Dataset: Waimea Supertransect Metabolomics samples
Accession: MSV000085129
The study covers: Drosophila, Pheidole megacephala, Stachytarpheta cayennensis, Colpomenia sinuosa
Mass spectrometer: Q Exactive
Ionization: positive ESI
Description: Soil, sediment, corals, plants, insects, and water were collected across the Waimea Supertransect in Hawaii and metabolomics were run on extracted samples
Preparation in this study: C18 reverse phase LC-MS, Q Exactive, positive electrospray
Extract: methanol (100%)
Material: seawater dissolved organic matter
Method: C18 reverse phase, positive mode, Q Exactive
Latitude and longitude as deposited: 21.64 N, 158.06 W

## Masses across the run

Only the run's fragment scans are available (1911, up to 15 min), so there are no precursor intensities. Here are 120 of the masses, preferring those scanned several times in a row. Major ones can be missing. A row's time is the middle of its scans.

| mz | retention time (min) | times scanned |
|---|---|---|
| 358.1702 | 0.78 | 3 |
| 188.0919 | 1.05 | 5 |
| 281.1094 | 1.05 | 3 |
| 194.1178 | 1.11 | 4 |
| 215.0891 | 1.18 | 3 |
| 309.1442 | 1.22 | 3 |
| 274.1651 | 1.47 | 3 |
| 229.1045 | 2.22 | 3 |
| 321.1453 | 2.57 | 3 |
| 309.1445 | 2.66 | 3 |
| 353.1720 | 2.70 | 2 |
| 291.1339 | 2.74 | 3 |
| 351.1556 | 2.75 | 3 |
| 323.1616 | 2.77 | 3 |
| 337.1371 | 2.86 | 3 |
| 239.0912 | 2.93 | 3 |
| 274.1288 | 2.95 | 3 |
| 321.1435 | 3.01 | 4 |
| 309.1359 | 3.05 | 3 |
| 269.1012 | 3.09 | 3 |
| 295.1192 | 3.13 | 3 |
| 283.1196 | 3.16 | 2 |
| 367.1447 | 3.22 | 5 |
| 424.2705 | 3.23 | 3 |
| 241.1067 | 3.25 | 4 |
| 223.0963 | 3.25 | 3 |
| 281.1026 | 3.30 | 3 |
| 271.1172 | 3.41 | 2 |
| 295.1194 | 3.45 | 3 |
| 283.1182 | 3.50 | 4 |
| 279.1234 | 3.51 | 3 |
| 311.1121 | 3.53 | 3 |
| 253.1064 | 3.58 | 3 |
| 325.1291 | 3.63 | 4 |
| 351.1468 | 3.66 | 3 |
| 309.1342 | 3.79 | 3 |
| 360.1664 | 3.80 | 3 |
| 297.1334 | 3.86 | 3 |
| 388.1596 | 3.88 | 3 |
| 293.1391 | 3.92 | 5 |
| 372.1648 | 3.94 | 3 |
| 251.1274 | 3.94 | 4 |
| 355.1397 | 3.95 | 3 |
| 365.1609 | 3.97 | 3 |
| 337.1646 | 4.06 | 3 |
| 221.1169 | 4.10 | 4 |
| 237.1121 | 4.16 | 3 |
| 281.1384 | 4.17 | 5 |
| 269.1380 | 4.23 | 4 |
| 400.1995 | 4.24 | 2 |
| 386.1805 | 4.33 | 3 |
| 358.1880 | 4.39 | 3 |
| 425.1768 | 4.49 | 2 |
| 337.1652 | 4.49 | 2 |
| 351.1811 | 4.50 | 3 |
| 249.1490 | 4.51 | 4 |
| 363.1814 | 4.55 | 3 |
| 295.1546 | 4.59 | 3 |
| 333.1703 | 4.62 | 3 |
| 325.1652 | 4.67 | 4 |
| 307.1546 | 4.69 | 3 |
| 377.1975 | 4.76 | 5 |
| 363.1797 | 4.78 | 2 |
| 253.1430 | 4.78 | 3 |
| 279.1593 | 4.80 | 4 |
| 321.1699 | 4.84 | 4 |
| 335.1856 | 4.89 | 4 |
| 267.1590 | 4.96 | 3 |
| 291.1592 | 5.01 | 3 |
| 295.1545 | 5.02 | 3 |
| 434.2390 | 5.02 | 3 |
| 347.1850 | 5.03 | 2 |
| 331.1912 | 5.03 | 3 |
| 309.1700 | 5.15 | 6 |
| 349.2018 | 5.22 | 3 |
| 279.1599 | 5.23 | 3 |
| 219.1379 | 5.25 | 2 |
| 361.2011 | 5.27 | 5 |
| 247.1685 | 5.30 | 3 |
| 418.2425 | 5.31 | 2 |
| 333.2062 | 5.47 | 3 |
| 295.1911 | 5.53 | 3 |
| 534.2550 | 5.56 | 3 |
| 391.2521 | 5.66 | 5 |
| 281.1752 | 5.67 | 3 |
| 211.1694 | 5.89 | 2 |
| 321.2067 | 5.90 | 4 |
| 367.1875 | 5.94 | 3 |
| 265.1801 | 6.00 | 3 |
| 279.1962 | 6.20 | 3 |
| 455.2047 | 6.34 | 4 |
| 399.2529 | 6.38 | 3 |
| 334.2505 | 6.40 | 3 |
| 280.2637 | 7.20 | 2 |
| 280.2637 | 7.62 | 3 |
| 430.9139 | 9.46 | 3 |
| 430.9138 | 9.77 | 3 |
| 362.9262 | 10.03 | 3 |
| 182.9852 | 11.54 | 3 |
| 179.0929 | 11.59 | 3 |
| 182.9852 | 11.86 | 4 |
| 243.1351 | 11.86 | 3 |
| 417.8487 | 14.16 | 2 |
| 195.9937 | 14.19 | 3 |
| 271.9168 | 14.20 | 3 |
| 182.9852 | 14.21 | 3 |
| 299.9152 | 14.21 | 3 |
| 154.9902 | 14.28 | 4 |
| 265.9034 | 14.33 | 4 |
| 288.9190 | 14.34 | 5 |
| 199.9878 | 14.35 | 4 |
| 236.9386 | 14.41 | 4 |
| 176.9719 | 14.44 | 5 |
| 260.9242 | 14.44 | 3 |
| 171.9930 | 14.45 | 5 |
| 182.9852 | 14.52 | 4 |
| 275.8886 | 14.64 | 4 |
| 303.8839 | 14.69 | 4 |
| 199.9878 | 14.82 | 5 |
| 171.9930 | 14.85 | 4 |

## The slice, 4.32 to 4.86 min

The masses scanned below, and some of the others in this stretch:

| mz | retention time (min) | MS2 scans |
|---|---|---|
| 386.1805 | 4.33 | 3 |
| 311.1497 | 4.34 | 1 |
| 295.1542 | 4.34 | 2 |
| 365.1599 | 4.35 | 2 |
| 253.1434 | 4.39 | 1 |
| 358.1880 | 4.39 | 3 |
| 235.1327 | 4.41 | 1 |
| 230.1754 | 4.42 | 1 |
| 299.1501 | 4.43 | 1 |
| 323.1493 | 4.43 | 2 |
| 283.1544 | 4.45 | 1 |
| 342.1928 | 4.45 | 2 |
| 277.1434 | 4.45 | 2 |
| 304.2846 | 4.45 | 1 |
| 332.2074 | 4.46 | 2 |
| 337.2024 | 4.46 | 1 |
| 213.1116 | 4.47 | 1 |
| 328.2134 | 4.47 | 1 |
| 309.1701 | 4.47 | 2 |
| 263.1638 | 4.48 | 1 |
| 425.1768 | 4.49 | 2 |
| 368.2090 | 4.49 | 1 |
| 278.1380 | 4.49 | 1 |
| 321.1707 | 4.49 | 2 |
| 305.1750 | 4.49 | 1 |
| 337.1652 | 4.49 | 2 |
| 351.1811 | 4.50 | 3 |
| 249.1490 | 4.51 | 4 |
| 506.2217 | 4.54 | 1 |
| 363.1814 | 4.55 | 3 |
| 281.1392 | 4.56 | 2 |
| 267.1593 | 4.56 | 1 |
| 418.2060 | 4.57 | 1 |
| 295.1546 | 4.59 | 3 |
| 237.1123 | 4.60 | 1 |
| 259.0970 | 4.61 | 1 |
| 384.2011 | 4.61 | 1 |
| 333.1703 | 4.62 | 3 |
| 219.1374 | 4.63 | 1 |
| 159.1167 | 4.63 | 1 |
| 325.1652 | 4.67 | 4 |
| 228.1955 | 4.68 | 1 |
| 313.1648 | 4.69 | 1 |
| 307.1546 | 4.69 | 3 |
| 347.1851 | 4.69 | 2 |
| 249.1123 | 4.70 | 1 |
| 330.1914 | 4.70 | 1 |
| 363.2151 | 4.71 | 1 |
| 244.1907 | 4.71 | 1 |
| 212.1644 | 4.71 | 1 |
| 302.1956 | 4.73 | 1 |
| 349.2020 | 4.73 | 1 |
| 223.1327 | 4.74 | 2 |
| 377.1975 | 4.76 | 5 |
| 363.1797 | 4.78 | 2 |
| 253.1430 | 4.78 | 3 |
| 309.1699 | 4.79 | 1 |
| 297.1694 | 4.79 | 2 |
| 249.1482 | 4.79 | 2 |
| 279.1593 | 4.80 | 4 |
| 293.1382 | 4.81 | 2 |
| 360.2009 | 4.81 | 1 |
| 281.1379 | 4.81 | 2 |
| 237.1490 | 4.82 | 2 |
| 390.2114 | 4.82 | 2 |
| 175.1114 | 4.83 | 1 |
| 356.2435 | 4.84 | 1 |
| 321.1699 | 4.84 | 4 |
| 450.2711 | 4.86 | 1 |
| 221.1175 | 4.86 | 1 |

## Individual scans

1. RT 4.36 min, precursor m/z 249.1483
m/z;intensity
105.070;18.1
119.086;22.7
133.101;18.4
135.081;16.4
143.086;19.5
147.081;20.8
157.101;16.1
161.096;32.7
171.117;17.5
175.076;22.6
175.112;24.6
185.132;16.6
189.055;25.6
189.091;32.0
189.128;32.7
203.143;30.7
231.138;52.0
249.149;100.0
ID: Ion formula C15H21O3+; adduct and structure open. (p = 1.00).
Annotated peaks:
  105.070 = C8H9+ (loss of C7H12O3)
  119.086 = C9H11+ (loss of C6H10O3)
  133.101 = C10H13+ (loss of C5H8O3)
  135.081 = C9H11O+ (loss of C6H10O2)
  143.086 = C11H11+ (loss of C4H10O3)
  147.081 = C10H11O+ (loss of C5H10O2)
  157.101 = C12H13+ (loss of C3H8O3)
  161.096 = C11H13O+ (loss of C4H8O2)
  171.117 = C13H15+ (loss of C2H6O3)
  175.076 = C11H11O2+ (loss of C4H10O)
  175.112 = C12H15O+ (loss of C3H6O2)
  185.132 = C14H17+ (loss of CH2O2 + H2O)
  189.091 = C12H13O2+ (loss of C3H8O)
  189.128 = C13H17O+ (loss of C2H4O2)
  203.143 = C14H19O+ (loss of CH2O2)
  231.138 = C15H19O2+ (loss of H2O)
  249.149 = precursor

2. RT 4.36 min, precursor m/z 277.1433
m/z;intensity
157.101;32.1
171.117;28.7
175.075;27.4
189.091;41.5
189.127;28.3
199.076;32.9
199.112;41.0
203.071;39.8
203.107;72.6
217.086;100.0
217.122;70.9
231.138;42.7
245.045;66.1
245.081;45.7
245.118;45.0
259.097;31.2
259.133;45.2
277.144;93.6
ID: Ion formula C16H21O4+; adduct and structure open. (p = 1.00).
Annotated peaks:
  157.101 = C12H13+ (loss of C4H8O4)
  171.117 = C13H15+ (loss of C3H6O4)
  175.075 = C11H11O2+ (loss of C5H10O2)
  189.091 = C12H13O2+ (loss of C4H8O2)
  189.127 = C13H17O+ (loss of C3H4O3)
  199.076 = C13H11O2+
  199.112 = C14H15O+ (loss of C2H6O3)
  203.071 = C12H11O3+ (loss of C4H10O)
  203.107 = C13H15O2+ (loss of C3H6O2)
  217.086 = C13H13O3+ (loss of C3H8O)
  231.138 = C15H19O2+ (loss of CH2O2)
  245.118 = C15H17O3+ (loss of CH4O)
  259.133 = C16H19O3+ (loss of H2O)
  277.144 = precursor

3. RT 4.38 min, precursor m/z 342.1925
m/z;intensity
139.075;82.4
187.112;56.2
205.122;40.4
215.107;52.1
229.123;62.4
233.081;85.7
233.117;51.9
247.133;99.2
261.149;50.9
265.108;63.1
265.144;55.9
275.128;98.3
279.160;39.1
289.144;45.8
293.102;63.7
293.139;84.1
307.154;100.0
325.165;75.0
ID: Ion C17H28NO6+, likely [M+NH4]+ of C17H24O6; structure open. (p = 0.98).
Annotated peaks:
  139.075 = C8H11O2+
  187.112 = C13H15O+
  205.122 = C13H17O2+ (loss of C4H11NO4)
  215.107 = C14H15O2+
  229.123 = C15H17O2+
  233.117 = C14H17O3+
  247.133 = C15H19O3+
  261.149 = C16H21O3+
  265.108 = C14H17O5+
  265.144 = C15H21O4+ (loss of C2H7NO2)
  275.128 = C16H19O4+
  279.160 = C16H23O4+ (loss of CH5NO2)
  289.144 = C17H21O4+ (loss of 2 H2O + NH3)
  293.139 = C16H21O5+
  307.154 = C17H23O5+ (loss of H2O + NH3)
  325.165 = C17H25O6+ (loss of NH3)

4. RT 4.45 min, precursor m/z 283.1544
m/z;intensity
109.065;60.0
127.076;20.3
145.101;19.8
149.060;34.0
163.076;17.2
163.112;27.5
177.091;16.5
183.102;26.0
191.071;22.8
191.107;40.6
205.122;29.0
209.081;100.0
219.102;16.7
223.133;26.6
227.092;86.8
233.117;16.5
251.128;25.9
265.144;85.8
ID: Ion C15H23O5+, likely [M+H]+ of C15H22O5; structure open. (p = 0.95).
Annotated peaks:
  109.065 = C7H9O+ (loss of C8H14O4)
  127.076 = C7H11O2+ (loss of C8H12O3)
  145.101 = C11H13+ (loss of C4H10O5)
  149.060 = C9H9O2+ (loss of C6H14O3)
  163.076 = C10H11O2+ (loss of C5H12O3)
  163.112 = C11H15O+ (loss of C4H8O4)
  177.091 = C11H13O2+ (loss of C4H10O3)
  183.102 = C10H15O3+ (loss of C5H8O2)
  191.107 = C12H15O2+ (loss of C3H8O3)
  205.122 = C13H17O2+ (loss of C2H6O3)
  209.081 = C11H13O4+ (loss of C4H10O)
  219.102 = C13H15O3+
  223.133 = C13H19O3+ (loss of C2H4O2)
  227.092 = C11H15O5+ (loss of C4H8)
  233.117 = C14H17O3+
  251.128 = C14H19O4+ (loss of CH4O)
  265.144 = C15H21O4+ (loss of H2O)

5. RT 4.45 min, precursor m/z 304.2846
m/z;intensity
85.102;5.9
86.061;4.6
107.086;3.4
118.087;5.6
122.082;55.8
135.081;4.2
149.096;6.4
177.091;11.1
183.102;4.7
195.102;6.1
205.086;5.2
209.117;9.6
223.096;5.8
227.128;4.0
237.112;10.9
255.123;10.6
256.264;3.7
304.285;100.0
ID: Tentative composition C17H38NO3+. (p = 0.77).
Annotated peaks:
  85.102 = C6H13+
  86.061 = C4H8NO+
  107.086 = C8H11+
  118.087 = C5H12NO2+ (loss of C12H26O)
  122.082 = C4H12NO3+ (loss of C13H26)
  256.264 = C16H34NO+ (loss of CH4O2)
  304.285 = precursor
Candidates for C17H37NO3 [M+H]+, with the chance of each:
  0.12 N,N-bis(2-hydroxyethyl)tridecan-1-amine oxide, CCCCCCCCCCCCC[N+]([O-])(CCO)CCO
  0.88 not listed

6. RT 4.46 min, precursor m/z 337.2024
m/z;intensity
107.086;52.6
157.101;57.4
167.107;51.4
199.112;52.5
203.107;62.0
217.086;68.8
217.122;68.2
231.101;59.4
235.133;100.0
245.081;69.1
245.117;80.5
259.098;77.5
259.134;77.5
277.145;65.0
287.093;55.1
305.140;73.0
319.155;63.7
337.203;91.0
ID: Ion formula C19H29O5+; adduct and structure open. A better scan would help confirm this. (p = 0.96).
Annotated peaks:
  107.086 = C8H11+
  157.101 = C12H13+ (loss of C7H16O5)
  167.107 = C10H15O2+ (loss of C9H14O3)
  203.107 = C13H15O2+ (loss of C6H14O3)
  259.134 = C16H19O3+
  277.145 = C16H21O4+ (loss of C3H8O)
  337.203 = precursor

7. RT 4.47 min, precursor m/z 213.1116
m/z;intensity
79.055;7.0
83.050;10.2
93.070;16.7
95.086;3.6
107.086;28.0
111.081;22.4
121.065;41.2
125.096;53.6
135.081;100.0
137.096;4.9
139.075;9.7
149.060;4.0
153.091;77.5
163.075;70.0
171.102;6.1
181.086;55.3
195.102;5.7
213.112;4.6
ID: Ion C11H17O4+, likely [M+H]+ of C11H16O4; structure open. (p = 0.88).
Annotated peaks:
  79.055 = C6H7+ (loss of C5H10O4)
  83.050 = C5H7O+ (loss of C6H10O3)
  93.070 = C7H9+ (loss of C4H8O4)
  107.086 = C8H11+ (loss of C3H6O4)
  111.081 = C7H11O+ (loss of C4H6O3)
  121.065 = C8H9O+ (loss of C3H8O3)
  125.096 = C8H13O+ (loss of C3H4O3)
  135.081 = C9H11O+ (loss of C2H6O3)
  137.096 = C9H13O+ (loss of C2H4O3)
  139.075 = C8H11O2+ (loss of C3H6O2)
  149.060 = C9H9O2+
  153.091 = C9H13O2+ (loss of C2H4O2)
  163.075 = C10H11O2+
  171.102 = C9H15O3+ (loss of C2H2O)
  181.086 = C10H13O3+ (loss of CH4O)
  195.102 = C11H15O3+ (loss of H2O)
  213.112 = precursor

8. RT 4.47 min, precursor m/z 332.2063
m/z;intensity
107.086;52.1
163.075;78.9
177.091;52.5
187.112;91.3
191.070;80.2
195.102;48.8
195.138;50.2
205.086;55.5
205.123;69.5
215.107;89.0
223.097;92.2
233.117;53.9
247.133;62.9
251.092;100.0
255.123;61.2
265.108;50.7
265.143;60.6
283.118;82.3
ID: Ion formula C16H30NO6+; adduct and structure open. (p = 0.98).
Annotated peaks:
  107.086 = C8H11+
  163.075 = C10H11O2+
  177.091 = C11H13O2+
  187.112 = C13H15O+
  195.138 = C12H19O2+ (loss of C4H11NO4)
  205.123 = C13H17O2+
  215.107 = C14H15O2+
  233.117 = C14H17O3+
  247.133 = C15H19O3+
  255.123 = C13H19O5+
  265.143 = C15H21O4+

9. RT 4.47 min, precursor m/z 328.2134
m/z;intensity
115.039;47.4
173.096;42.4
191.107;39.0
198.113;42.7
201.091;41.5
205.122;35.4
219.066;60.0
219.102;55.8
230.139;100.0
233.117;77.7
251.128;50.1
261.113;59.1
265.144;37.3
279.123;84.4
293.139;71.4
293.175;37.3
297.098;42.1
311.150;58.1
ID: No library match. No formula scored well. By mass alone: 115.039 C5H7O3+.

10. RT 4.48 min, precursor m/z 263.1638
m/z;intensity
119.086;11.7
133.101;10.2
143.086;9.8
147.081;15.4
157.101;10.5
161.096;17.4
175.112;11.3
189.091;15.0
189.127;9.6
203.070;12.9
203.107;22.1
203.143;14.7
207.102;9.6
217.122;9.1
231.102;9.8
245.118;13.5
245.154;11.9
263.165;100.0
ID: Ion formula C16H23O3+; adduct and structure open. (p = 1.00).
Annotated peaks:
  119.086 = C9H11+ (loss of C7H12O3)
  133.101 = C10H13+ (loss of C6H10O3)
  143.086 = C11H11+ (loss of C5H12O3)
  147.081 = C10H11O+ (loss of C6H12O2)
  157.101 = C12H13+ (loss of C4H10O3)
  161.096 = C11H13O+ (loss of C5H10O2)
  175.112 = C12H15O+ (loss of C4H8O2)
  189.091 = C12H13O2+ (loss of C4H10O)
  189.127 = C13H17O+ (loss of C3H6O2)
  203.107 = C13H15O2+ (loss of C3H8O)
  203.143 = C14H19O+ (loss of C2H4O2)
  207.102 = C12H15O3+ (loss of C4H8)
  217.122 = C14H17O2+ (loss of C2H6O)
  245.154 = C16H21O2+ (loss of H2O)
  263.165 = precursor

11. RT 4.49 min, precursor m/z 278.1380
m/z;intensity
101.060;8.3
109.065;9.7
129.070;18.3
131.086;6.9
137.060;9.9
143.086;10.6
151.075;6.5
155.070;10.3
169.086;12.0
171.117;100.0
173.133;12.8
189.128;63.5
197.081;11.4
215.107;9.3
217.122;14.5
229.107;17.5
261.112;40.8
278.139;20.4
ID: Ion C15H20NO4+, likely [M+NH4]+ of C15H16O4; structure open. (p = 0.92).
Annotated peaks:
  101.060 = C5H9O2+ (loss of C10H11NO2)
  109.065 = C7H9O+ (loss of C8H11NO3)
  129.070 = C10H9+ (loss of C5H11NO4)
  131.086 = C10H11+ (loss of C5H9NO4)
  137.060 = C8H9O2+ (loss of C7H11NO2)
  143.086 = C11H11+ (loss of C4H9NO4)
  151.075 = C9H11O2+ (loss of C6H9NO2)
  155.070 = C8H11O3+ (loss of C7H9NO)
  169.086 = C9H13O3+ (loss of C6H7NO)
  171.117 = C13H15+ (loss of C2H5NO4)
  173.133 = C13H17+ (loss of C2H3NO4)
  189.128 = C13H17O+ (loss of C2H3NO3)
  197.081 = C10H13O4+ (loss of C5H7N)
  215.107 = C14H15O2+ (loss of CH5NO2)
  217.122 = C14H17O2+ (loss of CH3NO2)
  261.112 = C15H17O4+ (loss of NH3)
  278.139 = precursor

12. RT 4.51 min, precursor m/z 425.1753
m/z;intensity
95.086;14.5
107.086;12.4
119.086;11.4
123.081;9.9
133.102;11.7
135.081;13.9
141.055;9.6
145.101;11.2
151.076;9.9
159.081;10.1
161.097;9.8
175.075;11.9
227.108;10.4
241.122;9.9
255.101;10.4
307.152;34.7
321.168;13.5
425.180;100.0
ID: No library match. No formula scored well. By mass alone: 145.101 C11H13+, 133.102 C10H13+, 123.081 C8H11O+, 119.086 C9H11+, 107.086 C8H11+, 95.086 C7H11+.

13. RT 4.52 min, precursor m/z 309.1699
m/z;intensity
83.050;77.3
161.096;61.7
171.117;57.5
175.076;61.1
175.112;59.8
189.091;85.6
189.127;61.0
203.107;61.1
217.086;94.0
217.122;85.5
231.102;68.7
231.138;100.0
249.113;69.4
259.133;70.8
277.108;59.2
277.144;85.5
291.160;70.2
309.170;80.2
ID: Ion formula C17H25O5+; adduct and structure open. (p = 1.00).
Annotated peaks:
  83.050 = C5H7O+
  161.096 = C11H13O+ (loss of C6H12O4)
  171.117 = C13H15+ (loss of C4H10O5)
  175.076 = C11H11O2+ (loss of C6H14O3)
  175.112 = C12H15O+ (loss of C5H10O4)
  189.091 = C12H13O2+ (loss of C5H12O3)
  189.127 = C13H17O+ (loss of C4H8O4)
  203.107 = C13H15O2+ (loss of C4H10O3)
  217.122 = C14H17O2+ (loss of C3H8O3)
  231.102 = C14H15O3+
  231.138 = C15H19O2+ (loss of C2H6O3)
  249.113 = C14H17O4+ (loss of C3H8O)
  259.133 = C16H19O3+
  277.144 = C16H21O4+ (loss of CH4O)
  291.160 = C17H23O4+ (loss of H2O)
  309.170 = precursor

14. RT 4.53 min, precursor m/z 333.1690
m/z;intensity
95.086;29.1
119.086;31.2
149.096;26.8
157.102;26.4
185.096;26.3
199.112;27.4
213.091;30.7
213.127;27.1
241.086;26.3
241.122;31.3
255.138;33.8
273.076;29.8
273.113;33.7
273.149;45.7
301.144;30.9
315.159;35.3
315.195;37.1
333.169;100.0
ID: Ion formula C19H25O5+; adduct and structure open. (p = 1.00).
Annotated peaks:
  95.086 = C7H11+
  119.086 = C9H11+
  149.096 = C10H13O+ (loss of C9H12O4)
  157.102 = C12H13+ (loss of C7H12O5)
  185.096 = C13H13O+ (loss of C6H12O4)
  199.112 = C14H15O+ (loss of C5H10O4)
  241.122 = C16H17O2+ (loss of C3H8O3)
  255.138 = C17H19O2+ (loss of C2H6O3)
  273.113 = C16H17O4+ (loss of C3H8O)
  273.149 = C17H21O3+ (loss of C2H4O2)
  301.144 = C18H21O4+ (loss of CH4O)
  315.159 = C19H23O4+ (loss of H2O)
  333.169 = precursor

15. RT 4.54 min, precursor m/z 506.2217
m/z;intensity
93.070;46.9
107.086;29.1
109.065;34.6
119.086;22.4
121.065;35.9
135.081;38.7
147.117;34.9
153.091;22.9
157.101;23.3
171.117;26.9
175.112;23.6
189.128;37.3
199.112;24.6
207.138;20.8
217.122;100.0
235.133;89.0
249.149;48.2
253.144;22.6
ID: Ion C22H36NO12+, likely [M+NH4]+ of C22H32O12; structure open. (p = 0.93).
Annotated peaks:
  93.070 = C7H9+
  107.086 = C8H11+
  109.065 = C7H9O+
  119.086 = C9H11+
  121.065 = C8H9O+
  135.081 = C9H11O+
  147.117 = C11H15+
  153.091 = C9H13O2+
  157.101 = C12H13+
  171.117 = C13H15+
  175.112 = C12H15O+
  189.128 = C13H17O+
  199.112 = C14H15O+
  207.138 = C13H19O2+
  217.122 = C14H17O2+
  235.133 = C14H19O3+
  249.149 = C15H21O3+
  253.144 = C14H21O4+

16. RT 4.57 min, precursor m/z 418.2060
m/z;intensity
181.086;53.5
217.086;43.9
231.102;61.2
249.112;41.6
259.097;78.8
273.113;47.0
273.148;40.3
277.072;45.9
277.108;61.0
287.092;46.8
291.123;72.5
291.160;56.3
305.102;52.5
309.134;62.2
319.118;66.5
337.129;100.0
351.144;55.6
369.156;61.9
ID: Tentative composition C19H32NO9+. Another ion of the same compound would help confirm this. (p = 0.51).
Annotated peaks:
  181.086 = C10H13O3+
  217.086 = C13H13O3+
  273.113 = C16H17O4+
  287.092 = C16H15O5+
  291.123 = C16H19O5+
  291.160 = C17H23O4+
  305.102 = C16H17O6+
  309.134 = C16H21O6+
  319.118 = C17H19O6+
  337.129 = C17H21O7+
  351.144 = C18H23O7+
  369.156 = C18H25O8+

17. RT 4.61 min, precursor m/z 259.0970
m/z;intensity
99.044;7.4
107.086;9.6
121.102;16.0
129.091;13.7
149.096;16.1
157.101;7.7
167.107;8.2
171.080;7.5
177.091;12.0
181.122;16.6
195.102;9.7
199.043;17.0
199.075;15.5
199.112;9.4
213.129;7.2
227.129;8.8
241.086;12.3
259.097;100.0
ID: Tentative composition C15H15O4+.

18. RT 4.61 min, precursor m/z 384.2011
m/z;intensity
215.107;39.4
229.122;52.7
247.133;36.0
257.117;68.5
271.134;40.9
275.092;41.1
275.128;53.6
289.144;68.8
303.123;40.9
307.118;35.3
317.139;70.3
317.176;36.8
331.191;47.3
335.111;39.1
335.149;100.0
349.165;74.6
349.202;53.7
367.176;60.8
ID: Ion C19H30NO7+, likely [M+NH4]+ of C19H26O7; structure open. (p = 0.94).
Annotated peaks:
  247.133 = C15H19O3+ (loss of C4H11NO4)
  257.117 = C16H17O3+
  271.134 = C17H19O3+
  275.128 = C16H19O4+
  289.144 = C17H21O4+
  303.123 = C17H19O5+
  307.118 = C16H19O6+
  317.139 = C18H21O5+
  335.149 = C18H23O6+
  349.165 = C19H25O6+ (loss of H2O + NH3)
  367.176 = C19H27O7+ (loss of NH3)

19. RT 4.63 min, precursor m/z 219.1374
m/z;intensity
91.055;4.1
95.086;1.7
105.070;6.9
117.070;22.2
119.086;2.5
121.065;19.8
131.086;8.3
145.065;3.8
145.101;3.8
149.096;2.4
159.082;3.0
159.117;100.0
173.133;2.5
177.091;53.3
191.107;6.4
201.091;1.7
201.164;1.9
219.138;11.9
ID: Ion formula C14H19O2+; adduct and structure open. (p = 1.00).
Annotated peaks:
  91.055 = C7H7+ (loss of C7H12O2)
  105.070 = C8H9+ (loss of C6H10O2)
  117.070 = C9H9+ (loss of C5H10O2)
  121.065 = C8H9O+ (loss of C6H10O)
  131.086 = C10H11+ (loss of C4H8O2)
  159.117 = C12H15+ (loss of C2H4O2)
  177.091 = C11H13O2+ (loss of C3H6)
  191.107 = C12H15O2+ (loss of C2H4)
  219.138 = precursor

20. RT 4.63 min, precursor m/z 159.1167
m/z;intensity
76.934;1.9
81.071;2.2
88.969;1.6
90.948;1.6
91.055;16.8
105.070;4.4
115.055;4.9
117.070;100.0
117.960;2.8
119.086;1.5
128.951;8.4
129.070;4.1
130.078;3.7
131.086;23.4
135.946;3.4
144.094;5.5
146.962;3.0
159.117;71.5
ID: Ion formula C12H15+; adduct and structure open. (p = 0.99).
Annotated peaks:
  91.055 = C7H7+ (loss of C5H8)
  105.070 = C8H9+ (loss of C4H6)
  115.055 = C9H7+ (loss of C3H8)
  117.070 = C9H9+ (loss of C3H6)
  129.070 = C10H9+ (loss of C2H6)
  131.086 = C10H11+ (loss of C2H4)
  159.117 = precursor

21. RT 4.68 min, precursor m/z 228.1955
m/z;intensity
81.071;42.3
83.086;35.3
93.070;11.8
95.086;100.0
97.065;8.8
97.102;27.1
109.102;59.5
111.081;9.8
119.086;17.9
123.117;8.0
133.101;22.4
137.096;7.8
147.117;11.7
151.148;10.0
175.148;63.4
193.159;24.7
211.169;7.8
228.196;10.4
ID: Ion formula C13H26NO2+; adduct and structure open. (p = 1.00).
Annotated peaks:
  81.071 = C6H9+ (loss of C7H17NO2)
  83.086 = C6H11+ (loss of C7H15NO2)
  93.070 = C7H9+
  95.086 = C7H11+ (loss of C6H15NO2)
  97.065 = C6H9O+ (loss of C7H17NO)
  97.102 = C7H13+ (loss of C6H13NO2)
  109.102 = C8H13+ (loss of C5H13NO2)
  111.081 = C7H11O+ (loss of C6H15NO)
  119.086 = C9H11+
  123.117 = C9H15+ (loss of C4H11NO2)
  133.101 = C10H13+
  147.117 = C11H15+
  151.148 = C11H19+ (loss of C2H7NO2)
  175.148 = C13H19+ (loss of 2 H2O + NH3)
  193.159 = C13H21O+ (loss of H2O + NH3)
  211.169 = C13H23O2+ (loss of NH3)
  228.196 = precursor

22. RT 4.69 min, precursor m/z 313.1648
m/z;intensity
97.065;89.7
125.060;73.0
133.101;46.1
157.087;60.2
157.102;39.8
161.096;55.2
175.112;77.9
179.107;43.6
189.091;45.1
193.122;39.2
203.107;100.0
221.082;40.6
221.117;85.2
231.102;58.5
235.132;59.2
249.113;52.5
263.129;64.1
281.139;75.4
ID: Ion formula C16H25O6+; adduct and structure open. (p = 1.00).
Annotated peaks:
  97.065 = C6H9O+
  125.060 = C7H9O2+ (loss of C9H16O4)
  133.101 = C10H13+ (loss of C6H12O6)
  157.087 = C8H13O3+ (loss of C8H12O3)
  157.102 = C12H13+
  161.096 = C11H13O+ (loss of C5H12O5)
  175.112 = C12H15O+ (loss of C4H10O5)
  179.107 = C11H15O2+ (loss of C5H10O4)
  193.122 = C12H17O2+ (loss of C4H8O4)
  203.107 = C13H15O2+
  221.117 = C13H17O3+ (loss of C3H8O3)
  231.102 = C14H15O3+
  249.113 = C14H17O4+
  263.129 = C15H19O4+
  281.139 = C15H21O5+ (loss of CH4O)

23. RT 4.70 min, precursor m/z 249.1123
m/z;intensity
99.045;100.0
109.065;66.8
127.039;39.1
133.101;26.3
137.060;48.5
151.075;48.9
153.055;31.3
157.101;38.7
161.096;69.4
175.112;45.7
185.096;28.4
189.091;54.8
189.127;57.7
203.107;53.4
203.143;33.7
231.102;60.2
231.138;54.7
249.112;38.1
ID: Ion formula C14H17O4+; adduct and structure open. (p = 1.00).
Annotated peaks:
  99.045 = C5H7O2+ (loss of C9H10O2)
  109.065 = C7H9O+ (loss of C7H8O3)
  127.039 = C6H7O3+ (loss of C8H10O)
  133.101 = C10H13+ (loss of C4H4O4)
  137.060 = C8H9O2+ (loss of C6H8O2)
  151.075 = C9H11O2+ (loss of C5H6O2)
  153.055 = C8H9O3+ (loss of C6H8O)
  157.101 = C12H13+ (loss of C2H4O4)
  161.096 = C11H13O+ (loss of C3H4O3)
  175.112 = C12H15O+ (loss of C2H2O3)
  185.096 = C13H13O+ (loss of CH2O2 + H2O)
  189.091 = C12H13O2+ (loss of C2H4O2)
  203.107 = C13H15O2+ (loss of CH2O2)
  231.102 = C14H15O3+ (loss of H2O)
  249.112 = precursor

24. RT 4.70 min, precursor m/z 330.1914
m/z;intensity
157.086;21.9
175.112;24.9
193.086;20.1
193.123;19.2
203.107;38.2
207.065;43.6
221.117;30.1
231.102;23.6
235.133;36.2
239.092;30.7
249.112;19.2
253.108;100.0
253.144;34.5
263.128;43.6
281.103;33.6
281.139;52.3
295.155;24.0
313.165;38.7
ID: Ion C16H28NO6+, likely [M+NH4]+ of C16H24O6; structure open. (p = 0.90).
Annotated peaks:
  157.086 = C8H13O3+ (loss of C8H15NO3)
  175.112 = C12H15O+
  193.123 = C12H17O2+ (loss of C4H11NO4)
  203.107 = C13H15O2+
  221.117 = C13H17O3+
  231.102 = C14H15O3+
  235.133 = C14H19O3+
  249.112 = C14H17O4+
  253.108 = C13H17O5+
  253.144 = C14H21O4+ (loss of C2H7NO2)
  263.128 = C15H19O4+
  281.139 = C15H21O5+
  295.155 = C16H23O5+ (loss of H2O + NH3)
  313.165 = C16H25O6+ (loss of NH3)

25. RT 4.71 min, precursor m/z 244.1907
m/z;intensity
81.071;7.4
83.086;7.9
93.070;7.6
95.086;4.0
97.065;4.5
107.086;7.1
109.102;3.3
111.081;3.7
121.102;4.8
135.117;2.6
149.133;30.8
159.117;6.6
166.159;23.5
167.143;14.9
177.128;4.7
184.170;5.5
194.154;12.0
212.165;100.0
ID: Ion C13H26NO3+, likely [M+H]+ of C13H25NO3; structure open. (p = 1.00).
Annotated peaks:
  81.071 = C6H9+ (loss of C7H17NO3)
  83.086 = C6H11+ (loss of C7H15NO3)
  93.070 = C7H9+
  95.086 = C7H11+ (loss of C6H15NO3)
  97.065 = C6H9O+ (loss of C7H17NO2)
  107.086 = C8H11+
  121.102 = C9H13+
  149.133 = C11H17+
  159.117 = C12H15+
  166.159 = C11H20N+ (loss of C2H6O3)
  167.143 = C11H19O+ (loss of C2H7NO2)
  177.128 = C12H17O+
  184.170 = C11H22NO+ (loss of C2H4O2)
  194.154 = C12H20NO+
  212.165 = C12H22NO2+ (loss of CH4O)

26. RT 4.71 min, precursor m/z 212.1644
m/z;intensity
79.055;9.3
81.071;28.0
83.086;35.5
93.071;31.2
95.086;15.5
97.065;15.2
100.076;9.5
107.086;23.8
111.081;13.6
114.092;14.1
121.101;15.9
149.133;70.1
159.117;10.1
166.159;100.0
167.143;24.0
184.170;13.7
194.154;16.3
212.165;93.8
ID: Ion formula C12H22NO2+; adduct and structure open. (p = 1.00).
Annotated peaks:
  79.055 = C6H7+ (loss of C6H15NO2)
  81.071 = C6H9+ (loss of C6H13NO2)
  83.086 = C6H11+ (loss of C6H11NO2)
  93.071 = C7H9+ (loss of C5H13NO2)
  95.086 = C7H11+ (loss of C5H11NO2)
  97.065 = C6H9O+ (loss of C6H13NO)
  100.076 = C5H10NO+ (loss of C7H12O)
  107.086 = C8H11+ (loss of C4H11NO2)
  111.081 = C7H11O+ (loss of C5H11NO)
  114.092 = C6H12NO+ (loss of C6H10O)
  121.101 = C9H13+ (loss of C3H9NO2)
  149.133 = C11H17+ (loss of CH5NO2)
  159.117 = C12H15+ (loss of 2 H2O + NH3)
  166.159 = C11H20N+ (loss of CH2O2)
  167.143 = C11H19O+ (loss of CH3NO)
  184.170 = C11H22NO+ (loss of CO)
  212.165 = precursor

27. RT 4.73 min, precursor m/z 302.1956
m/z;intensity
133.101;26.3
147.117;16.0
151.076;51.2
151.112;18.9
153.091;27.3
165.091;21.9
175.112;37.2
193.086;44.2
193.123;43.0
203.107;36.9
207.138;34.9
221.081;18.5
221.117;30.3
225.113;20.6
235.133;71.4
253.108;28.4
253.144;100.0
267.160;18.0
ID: Tentative composition C15H28NO5+. (p = 0.82).
Annotated peaks:
  133.101 = C10H13+
  147.117 = C11H15+
  151.076 = C9H11O2+
  151.112 = C10H15O+ (loss of C5H13NO4)
  153.091 = C9H13O2+ (loss of C6H15NO3)
  165.091 = C10H13O2+
  175.112 = C12H15O+
  193.123 = C12H17O2+
  203.107 = C13H15O2+
  207.138 = C13H19O2+
  225.113 = C12H17O4+
  235.133 = C14H19O3+
  253.144 = C14H21O4+
  267.160 = C15H23O4+ (loss of H2O + NH3)

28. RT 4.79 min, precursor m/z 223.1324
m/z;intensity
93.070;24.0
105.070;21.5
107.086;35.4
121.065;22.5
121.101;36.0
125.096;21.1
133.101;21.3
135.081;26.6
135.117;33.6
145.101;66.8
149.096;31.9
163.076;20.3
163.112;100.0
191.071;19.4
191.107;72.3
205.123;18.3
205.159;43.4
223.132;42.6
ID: Ion formula C13H19O3+; adduct and structure open. (p = 1.00).
Annotated peaks:
  93.070 = C7H9+ (loss of C6H10O3)
  105.070 = C8H9+ (loss of C5H10O3)
  107.086 = C8H11+ (loss of C5H8O3)
  121.065 = C8H9O+ (loss of C5H10O2)
  121.101 = C9H13+ (loss of C4H6O3)
  125.096 = C8H13O+ (loss of C5H6O2)
  133.101 = C10H13+ (loss of C3H6O3)
  135.081 = C9H11O+ (loss of C4H8O2)
  135.117 = C10H15+ (loss of C3H4O3)
  145.101 = C11H13+ (loss of C2H6O3)
  149.096 = C10H13O+ (loss of C3H6O2)
  163.076 = C10H11O2+ (loss of C3H8O)
  163.112 = C11H15O+ (loss of C2H4O2)
  191.107 = C12H15O2+ (loss of CH4O)
  205.123 = C13H17O2+ (loss of H2O)
  223.132 = precursor

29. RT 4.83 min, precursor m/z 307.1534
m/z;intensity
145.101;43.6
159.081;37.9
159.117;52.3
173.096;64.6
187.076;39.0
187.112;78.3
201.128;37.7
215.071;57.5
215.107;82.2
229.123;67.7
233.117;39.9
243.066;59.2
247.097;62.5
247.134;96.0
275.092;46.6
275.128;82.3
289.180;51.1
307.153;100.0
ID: Ion formula C17H23O5+; adduct and structure open. (p = 1.00).
Annotated peaks:
  145.101 = C11H13+ (loss of C6H10O5)
  159.081 = C11H11O+ (loss of C6H12O4)
  159.117 = C12H15+ (loss of C5H8O5)
  173.096 = C12H13O+ (loss of C5H10O4)
  187.076 = C12H11O2+ (loss of C5H12O3)
  187.112 = C13H15O+ (loss of C4H8O4)
  201.128 = C14H17O+ (loss of C3H6O4)
  215.107 = C14H15O2+ (loss of C3H8O3)
  229.123 = C15H17O2+ (loss of C2H6O3)
  247.097 = C14H15O4+ (loss of C3H8O)
  247.134 = C15H19O3+ (loss of C2H4O2)
  275.128 = C16H19O4+ (loss of CH4O)
  307.153 = precursor

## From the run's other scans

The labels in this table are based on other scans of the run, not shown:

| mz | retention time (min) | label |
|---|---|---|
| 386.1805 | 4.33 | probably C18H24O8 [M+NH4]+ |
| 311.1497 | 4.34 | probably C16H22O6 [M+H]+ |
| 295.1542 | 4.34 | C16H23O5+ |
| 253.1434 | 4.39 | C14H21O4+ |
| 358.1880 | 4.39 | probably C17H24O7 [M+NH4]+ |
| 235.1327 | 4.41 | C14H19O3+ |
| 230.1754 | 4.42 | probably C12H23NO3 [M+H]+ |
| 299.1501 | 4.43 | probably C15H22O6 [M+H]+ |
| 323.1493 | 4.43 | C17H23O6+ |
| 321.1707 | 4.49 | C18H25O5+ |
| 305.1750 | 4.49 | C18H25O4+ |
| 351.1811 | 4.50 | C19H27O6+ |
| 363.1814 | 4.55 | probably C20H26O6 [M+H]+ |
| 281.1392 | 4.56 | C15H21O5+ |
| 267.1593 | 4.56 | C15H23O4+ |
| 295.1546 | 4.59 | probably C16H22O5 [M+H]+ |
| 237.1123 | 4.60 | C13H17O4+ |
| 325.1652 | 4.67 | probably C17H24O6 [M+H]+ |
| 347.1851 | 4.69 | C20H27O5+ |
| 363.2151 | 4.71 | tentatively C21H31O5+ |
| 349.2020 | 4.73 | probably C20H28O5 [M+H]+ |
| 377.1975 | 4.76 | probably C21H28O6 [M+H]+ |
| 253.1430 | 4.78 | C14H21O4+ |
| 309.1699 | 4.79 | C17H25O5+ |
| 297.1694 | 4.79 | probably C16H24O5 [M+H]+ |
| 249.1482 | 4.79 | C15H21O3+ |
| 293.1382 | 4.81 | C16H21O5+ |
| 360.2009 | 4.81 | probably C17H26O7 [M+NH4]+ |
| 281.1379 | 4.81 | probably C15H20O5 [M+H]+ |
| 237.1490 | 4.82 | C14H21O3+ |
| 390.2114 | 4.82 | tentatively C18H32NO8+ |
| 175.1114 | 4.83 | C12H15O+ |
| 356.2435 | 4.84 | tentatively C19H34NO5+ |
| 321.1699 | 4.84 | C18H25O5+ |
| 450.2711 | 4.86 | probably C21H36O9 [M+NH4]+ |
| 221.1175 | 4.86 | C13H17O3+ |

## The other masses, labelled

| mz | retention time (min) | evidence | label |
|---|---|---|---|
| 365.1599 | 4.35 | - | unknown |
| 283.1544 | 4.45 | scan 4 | probably C15H22O5 [M+H]+ |
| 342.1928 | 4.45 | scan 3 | probably C17H24O6 [M+NH4]+ |
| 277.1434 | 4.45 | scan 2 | C16H21O4+ |
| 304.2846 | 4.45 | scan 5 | tentatively C17H38NO3+ |
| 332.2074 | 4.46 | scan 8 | C16H30NO6+ |
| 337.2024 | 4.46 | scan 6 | probably C19H29O5+ |
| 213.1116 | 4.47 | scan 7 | probably C11H16O4 [M+H]+ |
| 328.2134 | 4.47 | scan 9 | unknown |
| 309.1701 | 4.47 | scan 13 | C17H25O5+ |
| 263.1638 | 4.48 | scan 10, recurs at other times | C16H23O3+ (perhaps background, or a peak's tail) |
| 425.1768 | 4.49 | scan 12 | unknown |
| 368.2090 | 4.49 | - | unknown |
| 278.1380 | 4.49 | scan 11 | probably C15H16O4 [M+NH4]+ |
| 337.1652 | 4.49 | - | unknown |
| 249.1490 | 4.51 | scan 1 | C15H21O3+ |
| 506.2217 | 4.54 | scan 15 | probably C22H32O12 [M+NH4]+ |
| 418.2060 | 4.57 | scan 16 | tentatively C19H32NO9+ |
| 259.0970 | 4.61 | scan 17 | tentatively C15H15O4+ |
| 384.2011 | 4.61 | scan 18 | probably C19H26O7 [M+NH4]+ |
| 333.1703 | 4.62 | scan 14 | C19H25O5+ |
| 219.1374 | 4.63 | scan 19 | C14H19O2+ |
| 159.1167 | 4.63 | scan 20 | C12H15+ |
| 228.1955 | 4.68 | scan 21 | C13H26NO2+ |
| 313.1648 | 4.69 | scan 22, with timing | probably [M+H]+ of the molecule that gives 330.1914 (C16H24O6) |
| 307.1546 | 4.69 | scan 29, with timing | probably [M+H-H2O]+ of the molecule that gives 325.1652 (C17H24O6) |
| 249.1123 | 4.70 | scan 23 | C14H17O4+ |
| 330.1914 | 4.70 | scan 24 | probably C16H24O6 [M+NH4]+ |
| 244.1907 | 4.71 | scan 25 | probably C13H25NO3 [M+H]+ |
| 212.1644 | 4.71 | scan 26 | C12H22NO2+ |
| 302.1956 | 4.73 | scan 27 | tentatively C15H28NO5+ |
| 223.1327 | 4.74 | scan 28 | C13H19O3+ |
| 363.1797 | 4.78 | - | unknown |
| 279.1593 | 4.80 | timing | probably [M+H-H2O]+ of the molecule that gives 297.1694 (C16H24O5) |

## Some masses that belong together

- At 4.67 min, 2 masses probably come from one molecule, C17H24O6: 325.1652 [M+H]+ and 307.1546 [M+H-H2O]+.
- At 4.70 min, 2 masses probably come from one molecule, C16H24O6: 330.1914 [M+NH4]+ and 313.1648 [M+H]+.
- At 4.79 min, 2 masses probably come from one molecule, C16H24O5: 297.1694 [M+H]+ and 279.1593 [M+H-H2O]+.